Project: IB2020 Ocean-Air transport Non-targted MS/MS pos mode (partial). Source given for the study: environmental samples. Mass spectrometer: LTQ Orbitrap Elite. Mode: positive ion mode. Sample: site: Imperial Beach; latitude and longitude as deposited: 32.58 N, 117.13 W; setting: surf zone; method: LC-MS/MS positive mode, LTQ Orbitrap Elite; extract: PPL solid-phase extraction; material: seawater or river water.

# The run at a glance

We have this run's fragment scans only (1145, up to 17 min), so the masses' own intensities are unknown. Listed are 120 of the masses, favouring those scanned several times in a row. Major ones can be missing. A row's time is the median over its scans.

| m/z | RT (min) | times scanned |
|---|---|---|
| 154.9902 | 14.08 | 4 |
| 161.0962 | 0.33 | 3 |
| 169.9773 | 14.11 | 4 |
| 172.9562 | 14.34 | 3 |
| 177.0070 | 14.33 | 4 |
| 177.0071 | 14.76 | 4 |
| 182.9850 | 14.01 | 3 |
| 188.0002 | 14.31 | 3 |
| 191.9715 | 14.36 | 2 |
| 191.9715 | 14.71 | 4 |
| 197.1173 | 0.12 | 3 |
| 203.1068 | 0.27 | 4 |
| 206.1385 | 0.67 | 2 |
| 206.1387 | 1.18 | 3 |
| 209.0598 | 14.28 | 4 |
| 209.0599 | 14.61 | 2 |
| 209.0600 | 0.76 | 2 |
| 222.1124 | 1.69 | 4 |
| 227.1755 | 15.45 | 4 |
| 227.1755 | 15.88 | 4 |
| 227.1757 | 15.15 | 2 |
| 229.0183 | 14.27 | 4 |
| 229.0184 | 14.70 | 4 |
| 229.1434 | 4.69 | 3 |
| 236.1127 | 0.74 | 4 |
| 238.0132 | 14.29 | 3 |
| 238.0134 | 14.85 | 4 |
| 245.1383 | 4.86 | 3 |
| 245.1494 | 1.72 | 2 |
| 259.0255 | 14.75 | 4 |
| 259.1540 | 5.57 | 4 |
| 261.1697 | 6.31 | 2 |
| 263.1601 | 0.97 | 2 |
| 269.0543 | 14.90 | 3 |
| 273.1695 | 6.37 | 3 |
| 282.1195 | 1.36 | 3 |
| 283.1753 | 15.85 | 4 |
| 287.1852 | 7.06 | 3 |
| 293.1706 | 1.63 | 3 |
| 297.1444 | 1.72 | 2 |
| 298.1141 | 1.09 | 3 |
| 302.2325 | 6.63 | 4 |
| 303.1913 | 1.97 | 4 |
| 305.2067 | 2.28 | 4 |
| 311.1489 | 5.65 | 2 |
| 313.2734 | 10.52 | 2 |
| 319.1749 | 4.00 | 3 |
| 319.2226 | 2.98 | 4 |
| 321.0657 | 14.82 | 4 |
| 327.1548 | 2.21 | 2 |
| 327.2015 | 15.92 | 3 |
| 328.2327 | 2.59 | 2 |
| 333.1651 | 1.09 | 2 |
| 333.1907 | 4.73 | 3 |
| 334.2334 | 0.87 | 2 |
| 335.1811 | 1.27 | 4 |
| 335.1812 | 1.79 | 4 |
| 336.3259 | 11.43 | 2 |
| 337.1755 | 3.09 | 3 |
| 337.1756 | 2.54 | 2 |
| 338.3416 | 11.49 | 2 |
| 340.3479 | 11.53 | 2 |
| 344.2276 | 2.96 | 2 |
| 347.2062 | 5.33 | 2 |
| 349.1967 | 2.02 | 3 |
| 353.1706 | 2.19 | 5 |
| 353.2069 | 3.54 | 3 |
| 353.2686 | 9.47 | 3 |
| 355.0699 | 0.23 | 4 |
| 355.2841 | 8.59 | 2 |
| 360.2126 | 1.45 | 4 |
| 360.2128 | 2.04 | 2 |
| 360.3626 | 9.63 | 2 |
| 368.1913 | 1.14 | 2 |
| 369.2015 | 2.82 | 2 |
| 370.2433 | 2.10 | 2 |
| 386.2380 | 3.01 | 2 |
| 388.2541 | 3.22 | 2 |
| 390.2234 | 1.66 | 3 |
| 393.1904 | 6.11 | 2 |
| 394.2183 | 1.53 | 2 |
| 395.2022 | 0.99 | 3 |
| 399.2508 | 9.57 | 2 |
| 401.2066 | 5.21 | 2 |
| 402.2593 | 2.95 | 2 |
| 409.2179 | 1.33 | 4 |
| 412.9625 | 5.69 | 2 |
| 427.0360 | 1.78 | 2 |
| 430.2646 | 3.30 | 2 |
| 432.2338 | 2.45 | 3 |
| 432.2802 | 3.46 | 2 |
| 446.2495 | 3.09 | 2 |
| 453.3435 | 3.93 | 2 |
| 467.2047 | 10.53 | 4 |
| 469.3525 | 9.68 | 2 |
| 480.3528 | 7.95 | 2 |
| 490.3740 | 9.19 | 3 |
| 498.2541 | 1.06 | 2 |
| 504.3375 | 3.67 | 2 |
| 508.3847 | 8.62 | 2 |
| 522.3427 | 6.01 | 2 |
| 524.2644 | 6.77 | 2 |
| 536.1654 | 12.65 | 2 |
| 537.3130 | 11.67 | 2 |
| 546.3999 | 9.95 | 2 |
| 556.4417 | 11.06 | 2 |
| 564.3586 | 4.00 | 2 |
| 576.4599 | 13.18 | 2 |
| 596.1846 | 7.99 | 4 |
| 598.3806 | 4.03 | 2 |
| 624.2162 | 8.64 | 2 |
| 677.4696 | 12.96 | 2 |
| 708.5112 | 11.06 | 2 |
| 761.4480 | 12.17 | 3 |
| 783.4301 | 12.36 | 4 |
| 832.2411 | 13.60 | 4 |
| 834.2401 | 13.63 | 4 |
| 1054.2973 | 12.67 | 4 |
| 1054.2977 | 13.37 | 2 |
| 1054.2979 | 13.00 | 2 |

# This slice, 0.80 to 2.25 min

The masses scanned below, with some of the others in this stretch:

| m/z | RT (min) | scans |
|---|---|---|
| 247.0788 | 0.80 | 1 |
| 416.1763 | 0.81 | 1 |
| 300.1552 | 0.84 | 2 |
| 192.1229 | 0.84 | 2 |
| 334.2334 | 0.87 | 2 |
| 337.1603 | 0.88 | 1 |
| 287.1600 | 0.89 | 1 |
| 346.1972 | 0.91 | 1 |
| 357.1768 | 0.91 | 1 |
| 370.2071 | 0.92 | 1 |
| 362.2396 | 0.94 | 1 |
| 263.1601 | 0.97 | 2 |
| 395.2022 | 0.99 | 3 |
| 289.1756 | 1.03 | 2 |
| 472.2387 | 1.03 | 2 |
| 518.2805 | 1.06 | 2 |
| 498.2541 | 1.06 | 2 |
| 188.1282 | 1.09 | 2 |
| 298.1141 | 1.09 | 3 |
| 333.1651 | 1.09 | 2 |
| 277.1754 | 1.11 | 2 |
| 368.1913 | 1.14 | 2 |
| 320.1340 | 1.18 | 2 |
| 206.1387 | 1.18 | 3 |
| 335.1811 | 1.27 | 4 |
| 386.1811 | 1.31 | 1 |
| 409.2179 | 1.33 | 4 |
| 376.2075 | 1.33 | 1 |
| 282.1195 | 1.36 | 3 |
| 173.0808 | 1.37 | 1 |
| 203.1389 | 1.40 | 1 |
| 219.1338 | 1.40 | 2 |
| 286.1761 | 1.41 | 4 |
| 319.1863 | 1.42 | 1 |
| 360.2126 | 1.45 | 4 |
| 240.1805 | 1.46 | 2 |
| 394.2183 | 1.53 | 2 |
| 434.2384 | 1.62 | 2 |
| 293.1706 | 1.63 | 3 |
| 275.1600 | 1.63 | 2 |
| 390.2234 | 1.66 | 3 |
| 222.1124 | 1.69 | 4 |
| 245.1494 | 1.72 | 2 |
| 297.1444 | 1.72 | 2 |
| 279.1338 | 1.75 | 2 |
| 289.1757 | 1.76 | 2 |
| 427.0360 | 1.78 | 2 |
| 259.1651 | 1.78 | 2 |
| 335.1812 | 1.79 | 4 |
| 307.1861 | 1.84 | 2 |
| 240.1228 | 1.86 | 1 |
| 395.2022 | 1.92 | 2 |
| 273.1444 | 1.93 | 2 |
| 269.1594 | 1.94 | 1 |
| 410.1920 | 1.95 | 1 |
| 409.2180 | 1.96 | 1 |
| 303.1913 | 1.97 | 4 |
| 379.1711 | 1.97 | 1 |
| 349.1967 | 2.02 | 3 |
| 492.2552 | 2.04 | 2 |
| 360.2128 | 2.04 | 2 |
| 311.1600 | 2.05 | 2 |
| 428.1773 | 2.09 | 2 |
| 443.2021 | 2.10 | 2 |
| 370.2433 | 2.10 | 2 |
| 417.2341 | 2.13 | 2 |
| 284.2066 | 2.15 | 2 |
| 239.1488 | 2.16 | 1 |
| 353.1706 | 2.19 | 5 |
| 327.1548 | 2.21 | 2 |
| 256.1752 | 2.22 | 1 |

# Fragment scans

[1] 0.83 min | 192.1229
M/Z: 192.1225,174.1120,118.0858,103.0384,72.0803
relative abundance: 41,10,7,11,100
Ion C8H18NO4+, likely [M+H]+ of C8H17NO4; structure open. Confidence 0.88. Likely class: Carboxylic acids and derivatives.
Candidates for C8H17NO4 [M+H]+, with the chance of each: 2,3-dihydroxypropyl (2S)-2-amino-3-methylbutanoate, CC(C)C(N)C(=O)OCC(O)CO, p=36%; CC(C)C(N)C(=O)OC(CO)CO (in silico), p=4%; something else, p=60%
Assigned peaks: 72.0803 C4H10N+; 103.0384 C4H7O3+; 118.0858 C5H12NO2+; 174.1120 C8H16NO3+; 192.1225 precursor

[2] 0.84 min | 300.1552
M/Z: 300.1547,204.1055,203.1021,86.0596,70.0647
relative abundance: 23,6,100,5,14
Ion C13H22N3O5+, likely [M+H]+ of C13H21N3O5; structure open. Confidence 1.00. Likely class: Carboxylic acids and derivatives.
Candidates for C13H21N3O5 [M+H]+, with the chance of each: CC(NC(=O)C1CC(O)CN1C(=O)C1CCCN1)C(=O)O (in silico), p=21%; something else, p=79%
Assigned peaks: 70.0647 C4H8N+; 86.0596 C4H8NO+; 203.1021 C8H15N2O4+; 300.1547 precursor

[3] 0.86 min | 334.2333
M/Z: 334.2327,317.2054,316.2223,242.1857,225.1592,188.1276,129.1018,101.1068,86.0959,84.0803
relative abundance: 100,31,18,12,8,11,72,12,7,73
Ion C15H32N3O5+, likely [M+H]+ of C15H31N3O5; structure open. Confidence 1.00. Likely class: Carboxylic acids and derivatives.
Assigned peaks: 84.0803 C5H10N+; 86.0959 C5H12N+; 101.1068 C5H13N2+; 129.1018 C6H13N2O+; 188.1276 C9H18NO3+; 225.1592 C12H21N2O2+; 242.1857 C12H24N3O2+; 316.2223 C15H30N3O4+; 317.2054 C15H29N2O5+; 334.2327 precursor

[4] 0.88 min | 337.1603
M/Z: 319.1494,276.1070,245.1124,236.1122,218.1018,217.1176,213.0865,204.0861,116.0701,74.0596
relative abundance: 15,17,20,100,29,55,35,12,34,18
Ion C13H25N2O8+, likely [M+H]+ of C13H24N2O8; structure open. Confidence 0.99. Likely class: Carboxylic acids and derivatives.
Candidates for C13H24N2O8 [M+H]+, with the chance of each: COC(=O)CCC(NC(=O)C(N)C(C)O)C(=O)OCC(O)CO (in silico), p=16%; something else, p=84%
Assigned peaks: 74.0596 C3H8NO+; 116.0701 C5H10NO2+; 204.0861 C8H14NO5+; 217.1176 C9H17N2O4+; 218.1018 C9H16NO5+; 236.1122 C9H18NO6+; 245.1124 C10H17N2O5+; 276.1070 C11H18NO7+; 319.1494 C13H23N2O7+

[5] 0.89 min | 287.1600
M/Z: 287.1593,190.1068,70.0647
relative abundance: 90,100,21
Ion formula probably C13H23N2O5+. Confidence 0.56.
Assigned peaks: 70.0647 C4H8N+; 190.1068 C8H16NO4+; 287.1593 precursor

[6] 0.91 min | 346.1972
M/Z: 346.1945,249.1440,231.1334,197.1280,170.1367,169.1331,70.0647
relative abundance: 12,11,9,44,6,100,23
Ion C15H28N3O6+, likely [M+H]+ of C15H27N3O6; structure open. Confidence 1.00. Likely class: Carboxylic acids and derivatives.
Candidates for C15H27N3O6 [M+H]+, with the chance of each: CC(C)C(NC(=O)C1CCCN1)C(=O)NCC(=O)OCC(O)CO (in silico), p=12%; something else, p=88%
Assigned peaks: 70.0647 C4H8N+; 169.1331 C9H17N2O+; 197.1280 C10H17N2O2+; 231.1334 C10H19N2O4+; 249.1440 C10H21N2O5+; 346.1945 precursor

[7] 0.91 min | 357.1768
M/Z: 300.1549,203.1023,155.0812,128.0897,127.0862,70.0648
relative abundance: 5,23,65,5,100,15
Ion C15H25N4O6+, likely [M+H]+ of C15H24N4O6; structure open. Confidence 0.99.
Assigned peaks: 70.0648 C4H8N+; 127.0862 C6H11N2O+; 155.0812 C7H11N2O2+; 203.1023 C8H15N2O4+; 300.1549 C13H22N3O5+

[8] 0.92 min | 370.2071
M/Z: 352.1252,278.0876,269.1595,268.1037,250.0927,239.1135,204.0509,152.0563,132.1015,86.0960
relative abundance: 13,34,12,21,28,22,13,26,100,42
Ion formula probably C15H32NO9+. Another ion of the same compound would help confirm this. Confidence 0.69.
Assigned peaks: 86.0960 C5H12N+; 132.1015 C6H14NO2+; 239.1135 C12H17NO4+•

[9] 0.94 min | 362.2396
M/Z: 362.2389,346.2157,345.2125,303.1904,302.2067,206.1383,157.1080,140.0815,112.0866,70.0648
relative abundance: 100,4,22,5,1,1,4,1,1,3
Ion C15H32N5O5+, likely [M+H]+ of C15H31N5O5; structure open. Confidence 0.96. Likely class: Carboxylic acids and derivatives.
Assigned peaks: 70.0648 C4H8N+; 112.0866 C5H10N3+; 140.0815 C6H10N3O+; 157.1080 C6H13N4O+; 206.1383 C9H20NO4+; 302.2067 C14H28N3O4+; 303.1904 C14H27N2O5+; 345.2125 C15H29N4O5+; 362.2389 precursor

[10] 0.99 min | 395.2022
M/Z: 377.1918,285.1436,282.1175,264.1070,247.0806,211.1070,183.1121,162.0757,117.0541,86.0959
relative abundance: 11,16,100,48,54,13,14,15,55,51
Ion C16H31N2O9+, likely [M+H]+ of C16H30N2O9; structure open. Confidence 0.98. Likely class: Carboxylic acids and derivatives.
Candidates for C16H30N2O9 [M+H]+, with the chance of each: CC(C)CC(N)C(=O)NC(CC(=O)OCC(O)CO)C(=O)OCC(O)CO (in silico), p=13%; CCC(C)C(N)C(=O)NC(CC(=O)OCC(O)CO)C(=O)OCC(O)CO (in silico), p=3%; something else, p=84%
Assigned peaks: 86.0959 C5H12N+; 117.0541 C5H9O3+; 162.0757 C6H12NO4+; 183.1121 C9H15N2O2+; 211.1070 C10H15N2O3+; 247.0806 C10H15O7+; 264.1070 C10H18NO7+; 282.1175 C10H20NO8+; 285.1436 C13H21N2O5+

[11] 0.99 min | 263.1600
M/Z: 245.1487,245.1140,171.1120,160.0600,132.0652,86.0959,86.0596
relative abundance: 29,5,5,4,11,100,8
Ion C11H23N2O5+, likely [M+H]+ of C11H22N2O5; structure open. Confidence 0.99. Likely class: Carboxylic acids and derivatives.
Candidates for C11H22N2O5 [M+H]+, with the chance of each: CCC(C)C(N)C(=O)NCC(=O)OCC(O)CO (in silico), p=8%; CC(C)CC(N)C(=O)NCC(=O)OCC(O)CO (in silico), p=6%; something else, p=86%
Assigned peaks: 86.0596 C4H8NO+; 86.0959 C5H12N+; 132.0652 C5H10NO3+; 160.0600 C6H10NO4+; 171.1120 C8H15N2O2+; 245.1487 C11H21N2O4+

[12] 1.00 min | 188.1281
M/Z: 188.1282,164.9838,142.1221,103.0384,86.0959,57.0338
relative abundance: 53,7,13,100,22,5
Ion formula C9H18NO3+; adduct and structure open. Confidence 0.97.
Assigned peaks: 57.0338 C3H5O+; 86.0959 C5H12N+; 103.0384 C4H7O3+; 142.1221 C8H16NO+; 188.1282 precursor

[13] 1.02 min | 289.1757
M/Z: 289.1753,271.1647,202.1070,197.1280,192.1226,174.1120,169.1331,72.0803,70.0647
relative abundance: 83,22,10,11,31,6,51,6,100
Ion C13H25N2O5+, likely [M+H]+ of C13H24N2O5; structure open. Confidence 0.99. Likely class: Carboxylic acids and derivatives.
Candidates for C13H24N2O5 [M+H]+, with the chance of each: CC(C)C(NC(=O)C1CCCN1)C(=O)OCC(O)CO (in silico), p=22%; something else, p=78%
Assigned peaks: 70.0647 C4H8N+; 72.0803 C4H10N+; 169.1331 C9H17N2O+; 174.1120 C8H16NO3+; 192.1226 C8H18NO4+; 197.1280 C10H17N2O2+; 202.1070 C9H16NO4+; 271.1647 C13H23N2O4+; 289.1753 precursor

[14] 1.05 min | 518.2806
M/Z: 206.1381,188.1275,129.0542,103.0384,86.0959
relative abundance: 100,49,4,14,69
Tentative formulas, best first: C21H44NO13+ 0.72. Under C21H44NO13+: fragment formulas: 206.1381 C9H20NO4+, 188.1275 C9H18NO3+, 129.0542 C6H9O3+, 103.0384 C4H7O3+.

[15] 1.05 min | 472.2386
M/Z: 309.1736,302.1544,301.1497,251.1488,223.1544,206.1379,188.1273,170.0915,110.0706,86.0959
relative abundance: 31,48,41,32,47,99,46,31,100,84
Low-mass fragments fit 170.0915 C7H12N3O2+, 110.0706 C5H8N3+, 86.0959 C5H12N+. Commonly read as 110.0706 (histidine immonium), though other structures fit.

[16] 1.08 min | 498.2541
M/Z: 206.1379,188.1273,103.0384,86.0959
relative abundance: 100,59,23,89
Formula only (level 4): ion C21H40NO12+; adduct uncertain.
Assigned peaks: 103.0384 C4H7O3+; 188.1273 C9H18NO3+; 206.1379 C9H20NO4+

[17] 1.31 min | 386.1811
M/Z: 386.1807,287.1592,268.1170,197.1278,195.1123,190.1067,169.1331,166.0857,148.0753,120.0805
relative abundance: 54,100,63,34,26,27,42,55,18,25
Low-mass fragments fit 169.1331 C9H17N2O+, 166.0857 C9H12NO2+, 120.0805 C8H10N+. Commonly read as 120.0805 (phenylalanine immonium), though other structures fit.

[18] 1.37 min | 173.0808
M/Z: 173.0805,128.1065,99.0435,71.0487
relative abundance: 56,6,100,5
Ion formula probably C8H13O4+. Confidence 0.69.
Assigned peaks: 71.0487 C4H7O+; 99.0435 C5H7O2+; 173.0805 precursor

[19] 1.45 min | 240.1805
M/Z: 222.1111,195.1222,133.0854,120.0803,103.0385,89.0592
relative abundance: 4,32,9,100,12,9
Ion formula C10H26NO5+; adduct and structure open. Confidence 0.97. Likely class: Organooxygen compounds. This scan alone may not settle the call.
Assigned peaks: 89.0592 C4H9O2+; 103.0385 C4H7O3+; 195.1222 C8H19O5+

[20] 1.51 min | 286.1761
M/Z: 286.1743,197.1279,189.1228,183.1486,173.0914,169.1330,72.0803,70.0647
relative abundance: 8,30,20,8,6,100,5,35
[M+H]+ of C13H23N3O4; a weak lead is Pro-Val-Ala, CC(NC(=O)C(NC(=O)C1CCCN1)C(C)C)C(=O)O or something close to it. Confidence 0.66. Likely class: Carboxylic acids and derivatives.
Assigned peaks: 70.0647 C4H8N+; 72.0803 C4H10N+; 169.1330 C9H17N2O+; 173.0914 C7H13N2O3+; 183.1486 C10H19N2O+; 189.1228 C8H17N2O3+; 197.1279 C10H17N2O2+; 286.1743 precursor

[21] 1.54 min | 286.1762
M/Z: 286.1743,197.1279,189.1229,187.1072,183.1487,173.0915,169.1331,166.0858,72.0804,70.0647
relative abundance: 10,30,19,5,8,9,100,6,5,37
[M+H]+ of C13H23N3O4; a weak lead is Pro-Val-Ala, CC(NC(=O)C(NC(=O)C1CCCN1)C(C)C)C(=O)O or something close to it. Confidence 0.66. Likely class: Carboxylic acids and derivatives.
Assigned peaks: 70.0647 C4H8N+; 72.0804 C4H10N+; 166.0858 C9H12NO2+; 169.1331 C9H17N2O+; 173.0915 C7H13N2O3+; 183.1487 C10H19N2O+; 187.1072 C8H15N2O3+; 189.1229 C8H17N2O3+; 197.1279 C10H17N2O2+; 286.1743 precursor

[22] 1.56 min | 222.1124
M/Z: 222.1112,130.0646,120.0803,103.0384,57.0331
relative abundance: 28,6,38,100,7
Ion formula C12H16NO3+; adduct and structure open. Confidence 0.99.
Assigned peaks: 57.0331 C3H5O+; 103.0384 C4H7O3+; 120.0803 C8H10N+; 130.0646 C9H8N+; 222.1112 precursor

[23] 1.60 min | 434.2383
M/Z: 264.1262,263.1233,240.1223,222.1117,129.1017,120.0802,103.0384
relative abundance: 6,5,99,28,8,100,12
Low-mass fragments fit 129.1017 C6H13N2O+, 120.0802 C8H10N+, 103.0384 C4H7O3+. Commonly read as 120.0802 (phenylalanine immonium), though other structures fit.

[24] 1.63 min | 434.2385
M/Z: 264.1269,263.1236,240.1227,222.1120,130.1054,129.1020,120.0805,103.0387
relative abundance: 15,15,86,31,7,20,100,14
Low-mass fragments fit 129.1020 C6H13N2O+, 120.0805 C8H10N+, 103.0387 C4H7O3+. Commonly read as 120.0805 (phenylalanine immonium), though other structures fit.

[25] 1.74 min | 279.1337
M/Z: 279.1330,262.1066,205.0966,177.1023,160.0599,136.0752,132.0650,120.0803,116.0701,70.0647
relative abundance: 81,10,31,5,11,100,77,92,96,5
Ion formula C14H19N2O4+; adduct and structure open. Confidence 1.00. Likely class: Carboxylic acids and derivatives.
Assigned peaks: 70.0647 C4H8N+; 116.0701 C5H10NO2+; 120.0803 C8H10N+; 132.0650 C5H10NO3+; 136.0752 C8H10NO+; 160.0599 C6H10NO4+; 177.1023 C10H13N2O+; 205.0966 C11H13N2O2+; 262.1066 C14H16NO4+; 279.1330 precursor

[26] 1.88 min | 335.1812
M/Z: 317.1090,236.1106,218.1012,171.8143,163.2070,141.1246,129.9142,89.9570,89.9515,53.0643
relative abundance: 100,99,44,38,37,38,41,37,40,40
Ion formula C14H27N2O7+; adduct and structure open. This scan alone may not settle the call.

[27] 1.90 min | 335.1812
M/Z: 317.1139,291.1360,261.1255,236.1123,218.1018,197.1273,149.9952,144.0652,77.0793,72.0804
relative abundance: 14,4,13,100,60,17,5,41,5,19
Ion C14H27N2O7+, likely [M+H]+ of C14H26N2O7; structure open. Confidence 0.88. Likely class: Carboxylic acids and derivatives. This scan alone may not settle the call.
Assigned peaks: 72.0804 C4H10N+; 144.0652 C6H10NO3+; 197.1273 C10H17N2O2+; 218.1018 C9H16NO5+; 236.1123 C9H18NO6+

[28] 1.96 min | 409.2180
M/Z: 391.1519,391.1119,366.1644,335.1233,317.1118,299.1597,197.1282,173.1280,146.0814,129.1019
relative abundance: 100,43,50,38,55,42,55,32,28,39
Low-mass fragments fit 173.1280 C8H17N2O2+, 129.1019 C6H13N2O+.

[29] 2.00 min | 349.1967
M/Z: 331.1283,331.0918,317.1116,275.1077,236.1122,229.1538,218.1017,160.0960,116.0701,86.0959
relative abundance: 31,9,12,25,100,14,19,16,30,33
Ion formula probably C15H29N2O7+. Confidence 0.54.
Assigned peaks: 86.0959 C5H12N+; 116.0701 C5H10NO2+; 160.0960 C7H14NO3+; 218.1017 C9H16NO5+; 229.1538 C11H21N2O3+; 236.1122 C9H18NO6+

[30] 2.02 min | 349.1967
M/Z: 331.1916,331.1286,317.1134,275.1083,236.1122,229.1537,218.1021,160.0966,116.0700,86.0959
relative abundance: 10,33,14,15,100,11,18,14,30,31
Ion formula probably C15H29N2O7+. Confidence 0.54.
Assigned peaks: 86.0959 C5H12N+; 116.0700 C5H10NO2+; 160.0966 C7H14NO3+; 218.1021 C9H16NO5+; 229.1537 C11H21N2O3+; 236.1122 C9H18NO6+

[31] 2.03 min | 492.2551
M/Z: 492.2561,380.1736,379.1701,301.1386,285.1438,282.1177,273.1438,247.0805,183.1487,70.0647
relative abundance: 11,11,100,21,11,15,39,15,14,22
Ion C21H38N3O10+, likely [M+H]+ of C21H37N3O10; structure open. Confidence 0.77.
Assigned peaks: 70.0647 C4H8N+; 183.1487 C10H19N2O+; 247.0805 C10H15O7+; 273.1438 C12H21N2O5+; 282.1177 C10H20NO8+; 285.1438 C13H21N2O5+; 301.1386 C13H21N2O6+; 379.1701 C15H27N2O9+; 492.2561 precursor

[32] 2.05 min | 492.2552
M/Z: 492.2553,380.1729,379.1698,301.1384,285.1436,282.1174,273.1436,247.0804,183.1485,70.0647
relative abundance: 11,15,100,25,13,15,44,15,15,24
Ion C21H38N3O10+, likely [M+H]+ of C21H37N3O10; structure open. Confidence 0.77.
Assigned peaks: 70.0647 C4H8N+; 183.1485 C10H19N2O+; 247.0804 C10H15O7+; 273.1436 C12H21N2O5+; 282.1174 C10H20NO8+; 285.1436 C13H21N2O5+; 301.1384 C13H21N2O6+; 379.1698 C15H27N2O9+; 492.2553 precursor

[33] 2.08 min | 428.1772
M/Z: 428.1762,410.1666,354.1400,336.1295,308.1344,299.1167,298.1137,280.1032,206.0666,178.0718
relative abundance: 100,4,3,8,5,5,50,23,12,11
No confident match or formula.

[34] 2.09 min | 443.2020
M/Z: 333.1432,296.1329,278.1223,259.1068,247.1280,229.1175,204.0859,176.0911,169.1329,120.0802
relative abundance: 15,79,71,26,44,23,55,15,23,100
Ion C20H31N2O9+, likely [M+H]+ of C20H30N2O9; structure open. Confidence 0.87. Likely class: Carboxylic acids and derivatives.
Candidates for C20H30N2O9 [M+H]+, with the chance of each: NC(Cc1ccccc1)C(=O)NC(CCC(=O)OCC(O)CO)C(=O)OCC(O)CO (in silico), p=16%; something else, p=84%
Assigned peaks: 120.0802 C8H10N+; 169.1329 C9H17N2O+; 176.0911 C7H14NO4+; 204.0859 C8H14NO5+; 229.1175 C10H17N2O4+; 247.1280 C10H19N2O5+; 278.1223 C11H20NO7+; 296.1329 C11H22NO8+; 333.1432 C17H21N2O5+

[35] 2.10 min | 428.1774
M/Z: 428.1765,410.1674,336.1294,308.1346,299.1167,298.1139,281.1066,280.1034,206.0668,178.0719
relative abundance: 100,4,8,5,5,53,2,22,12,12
No confident match or formula.

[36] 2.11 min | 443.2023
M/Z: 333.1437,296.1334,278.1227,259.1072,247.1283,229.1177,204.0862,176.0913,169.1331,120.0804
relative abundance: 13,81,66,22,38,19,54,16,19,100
Ion C20H31N2O9+, likely [M+H]+ of C20H30N2O9; structure open. Confidence 0.87. Likely class: Carboxylic acids and derivatives.
Candidates for C20H30N2O9 [M+H]+, with the chance of each: NC(Cc1ccccc1)C(=O)NC(CCC(=O)OCC(O)CO)C(=O)OCC(O)CO (in silico), p=16%; something else, p=84%
Assigned peaks: 120.0804 C8H10N+; 169.1331 C9H17N2O+; 176.0913 C7H14NO4+; 204.0862 C8H14NO5+; 229.1177 C10H17N2O4+; 247.1283 C10H19N2O5+; 278.1227 C11H20NO7+; 296.1334 C11H22NO8+; 333.1437 C17H21N2O5+

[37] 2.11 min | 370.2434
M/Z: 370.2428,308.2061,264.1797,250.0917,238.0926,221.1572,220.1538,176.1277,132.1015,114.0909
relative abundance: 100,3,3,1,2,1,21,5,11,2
Ion C16H36NO8+, likely [M+H]+ of C16H35NO8; structure open. Confidence 0.89.
Assigned peaks: 114.0909 C6H12NO+; 132.1015 C6H14NO2+; 176.1277 C8H18NO3+; 220.1538 C10H22NO4+; 264.1797 C12H26NO5+; 308.2061 C14H30NO6+; 370.2428 precursor

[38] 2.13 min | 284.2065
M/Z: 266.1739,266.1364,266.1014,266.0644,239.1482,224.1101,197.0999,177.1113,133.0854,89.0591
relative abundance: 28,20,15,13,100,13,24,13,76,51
Ion C12H30NO6+, likely [M+NH4]+ of C12H26O6; structure open. Confidence 0.89. Likely class: Organooxygen compounds.
Candidates for C12H26O6 [M+NH4]+, with the chance of each: 3,6,9,12,15-Pentaoxaheptadecan-1-ol, CCOCCOCCOCCOCCOCCO, p=41%; something else, p=59%
Assigned peaks: 89.0591 C4H9O2+; 133.0854 C6H13O3+; 239.1482 C10H23O6+

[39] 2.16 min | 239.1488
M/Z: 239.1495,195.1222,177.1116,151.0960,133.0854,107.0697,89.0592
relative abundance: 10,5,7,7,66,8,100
Ion formula C10H23O6+; adduct and structure open. Confidence 1.00. Likely class: Organooxygen compounds. Possibly formed in the source.
Assigned peaks: 89.0592 C4H9O2+; 107.0697 C4H11O3+; 133.0854 C6H13O3+; 151.0960 C6H15O4+; 177.1116 C8H17O4+; 195.1222 C8H19O5+; 239.1495 precursor

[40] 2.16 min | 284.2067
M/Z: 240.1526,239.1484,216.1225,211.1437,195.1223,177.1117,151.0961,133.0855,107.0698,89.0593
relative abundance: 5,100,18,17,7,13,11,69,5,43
Tentatively 3,6,9,12,15-Pentaoxaheptadecan-1-ol, CCOCCOCCOCCOCCOCCO (C12H26O6, [M+NH4]+). Confidence 0.53. Likely class: Organooxygen compounds.
Candidates for C12H26O6 [M+NH4]+, with the chance of each: 3,6,9,12,15-Pentaoxaheptadecan-1-ol, CCOCCOCCOCCOCCOCCO, p=53%; something else, p=47%
Assigned peaks: 89.0593 C4H9O2+; 107.0698 C4H11O3+; 133.0855 C6H13O3+; 151.0961 C6H15O4+; 195.1223 C8H19O5+; 239.1484 C10H23O6+

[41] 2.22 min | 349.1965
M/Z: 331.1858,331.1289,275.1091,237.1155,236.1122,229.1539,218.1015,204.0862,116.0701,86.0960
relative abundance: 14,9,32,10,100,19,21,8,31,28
Ion formula probably C15H29N2O7+. Confidence 0.54.
Assigned peaks: 86.0960 C5H12N+; 116.0701 C5H10NO2+; 204.0862 C8H14NO5+; 218.1015 C9H16NO5+; 229.1539 C11H21N2O3+; 236.1122 C9H18NO6+; 331.1858 C15H27N2O6+

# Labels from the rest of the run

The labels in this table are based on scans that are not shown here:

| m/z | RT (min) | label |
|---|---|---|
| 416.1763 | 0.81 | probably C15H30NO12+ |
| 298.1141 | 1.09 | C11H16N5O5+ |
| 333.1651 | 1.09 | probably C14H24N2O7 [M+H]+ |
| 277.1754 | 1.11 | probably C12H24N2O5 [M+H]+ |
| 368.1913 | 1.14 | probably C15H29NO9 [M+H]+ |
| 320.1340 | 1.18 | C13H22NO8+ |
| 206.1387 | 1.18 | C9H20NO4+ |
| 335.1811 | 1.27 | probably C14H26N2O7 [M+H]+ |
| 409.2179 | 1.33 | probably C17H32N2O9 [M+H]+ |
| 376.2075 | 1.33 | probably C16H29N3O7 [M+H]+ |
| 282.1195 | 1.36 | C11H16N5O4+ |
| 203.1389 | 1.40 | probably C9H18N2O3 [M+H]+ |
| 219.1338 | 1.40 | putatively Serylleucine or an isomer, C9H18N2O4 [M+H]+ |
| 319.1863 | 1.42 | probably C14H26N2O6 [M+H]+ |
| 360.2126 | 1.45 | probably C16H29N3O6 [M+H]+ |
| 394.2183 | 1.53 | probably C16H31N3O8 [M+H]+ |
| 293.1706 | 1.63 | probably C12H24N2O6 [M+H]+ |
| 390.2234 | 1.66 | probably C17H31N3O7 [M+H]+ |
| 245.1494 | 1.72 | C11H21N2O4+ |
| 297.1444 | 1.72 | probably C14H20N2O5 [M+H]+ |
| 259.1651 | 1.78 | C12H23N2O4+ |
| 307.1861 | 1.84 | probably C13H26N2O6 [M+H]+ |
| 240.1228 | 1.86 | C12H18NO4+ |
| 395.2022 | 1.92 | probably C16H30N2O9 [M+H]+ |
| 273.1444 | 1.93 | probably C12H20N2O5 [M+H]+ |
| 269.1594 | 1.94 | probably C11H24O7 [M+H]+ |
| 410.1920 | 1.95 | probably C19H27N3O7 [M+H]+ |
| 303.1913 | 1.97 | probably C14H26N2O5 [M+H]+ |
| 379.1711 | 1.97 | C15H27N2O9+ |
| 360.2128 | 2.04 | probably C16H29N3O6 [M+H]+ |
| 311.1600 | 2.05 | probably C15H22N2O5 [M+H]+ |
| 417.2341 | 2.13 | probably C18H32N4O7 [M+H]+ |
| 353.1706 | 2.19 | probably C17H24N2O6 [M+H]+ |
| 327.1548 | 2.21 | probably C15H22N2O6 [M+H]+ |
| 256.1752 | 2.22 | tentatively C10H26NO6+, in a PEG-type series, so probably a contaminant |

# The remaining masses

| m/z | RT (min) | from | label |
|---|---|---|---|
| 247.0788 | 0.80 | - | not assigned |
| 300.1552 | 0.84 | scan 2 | probably C13H21N3O5 [M+H]+ |
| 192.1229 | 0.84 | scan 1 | probably C8H17NO4 [M+H]+ |
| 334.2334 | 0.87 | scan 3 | probably C15H31N3O5 [M+H]+ |
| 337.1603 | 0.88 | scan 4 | probably C13H24N2O8 [M+H]+ |
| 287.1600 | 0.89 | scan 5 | tentatively C13H23N2O5+ |
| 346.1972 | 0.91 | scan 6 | probably C15H27N3O6 [M+H]+ |
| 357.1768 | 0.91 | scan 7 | probably C15H24N4O6 [M+H]+ |
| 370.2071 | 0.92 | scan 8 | tentatively C15H32NO9+ |
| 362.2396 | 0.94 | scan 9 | probably C15H31N5O5 [M+H]+ |
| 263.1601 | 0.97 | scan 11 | probably C11H22N2O5 [M+H]+ |
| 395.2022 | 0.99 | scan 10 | probably C16H30N2O9 [M+H]+ |
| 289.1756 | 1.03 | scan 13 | probably C13H24N2O5 [M+H]+ |
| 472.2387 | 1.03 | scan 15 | not assigned |
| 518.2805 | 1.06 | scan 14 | not assigned |
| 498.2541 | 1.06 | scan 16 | C21H40NO12+ |
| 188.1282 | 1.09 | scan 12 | C9H18NO3+ |
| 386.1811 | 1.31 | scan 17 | not assigned |
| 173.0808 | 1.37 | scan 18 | tentatively C8H13O4+ |
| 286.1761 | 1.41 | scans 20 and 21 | tentatively Pro-Val-Ala or an isomer, C13H23N3O4 [M+H]+ |
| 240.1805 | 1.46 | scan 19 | probably C10H26NO5+ |
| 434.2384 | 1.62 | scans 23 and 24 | not assigned |
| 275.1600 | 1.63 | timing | probably [M+H-H2O]+ of the molecule that gives 293.1706 (C12H24N2O6) |
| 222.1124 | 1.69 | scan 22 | C12H16NO3+ |
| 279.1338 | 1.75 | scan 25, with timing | probably [M+H-H2O]+ of the molecule that gives 297.1444 (C14H20N2O5) |
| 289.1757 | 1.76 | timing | probably [M+H-H2O]+ of the molecule that gives 307.1861 (C13H26N2O6) |
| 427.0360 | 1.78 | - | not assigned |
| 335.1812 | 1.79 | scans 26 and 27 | probably C14H26N2O7 [M+H]+ |
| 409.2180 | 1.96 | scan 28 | not assigned |
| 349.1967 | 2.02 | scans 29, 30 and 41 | tentatively C15H29N2O7+ |
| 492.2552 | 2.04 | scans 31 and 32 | probably C21H37N3O10 [M+H]+ |
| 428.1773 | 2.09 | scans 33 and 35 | not assigned |
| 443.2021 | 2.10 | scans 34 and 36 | probably C20H30N2O9 [M+H]+ |
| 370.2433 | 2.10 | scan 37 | probably C16H35NO8 [M+H]+ |
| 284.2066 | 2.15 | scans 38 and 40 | tentatively 3,6,9,12,15-Pentaoxaheptadecan-1-ol, C12H26O6 [M+NH4]+, usually a lab contaminant |
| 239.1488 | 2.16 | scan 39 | C10H23O6+, in a PEG-type series, so probably a contaminant |

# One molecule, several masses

- At 1.63 min, 2 masses probably come from one molecule, C12H24N2O6: 293.1706 [M+H]+ and 275.1600 [M+H-H2O]+.
- At 1.72 min, 2 masses probably come from one molecule, C14H20N2O5: 297.1444 [M+H]+ and 279.1338 [M+H-H2O]+.
- At 1.84 min, 2 masses probably come from one molecule, C13H26N2O6: 307.1861 [M+H]+ and 289.1757 [M+H-H2O]+.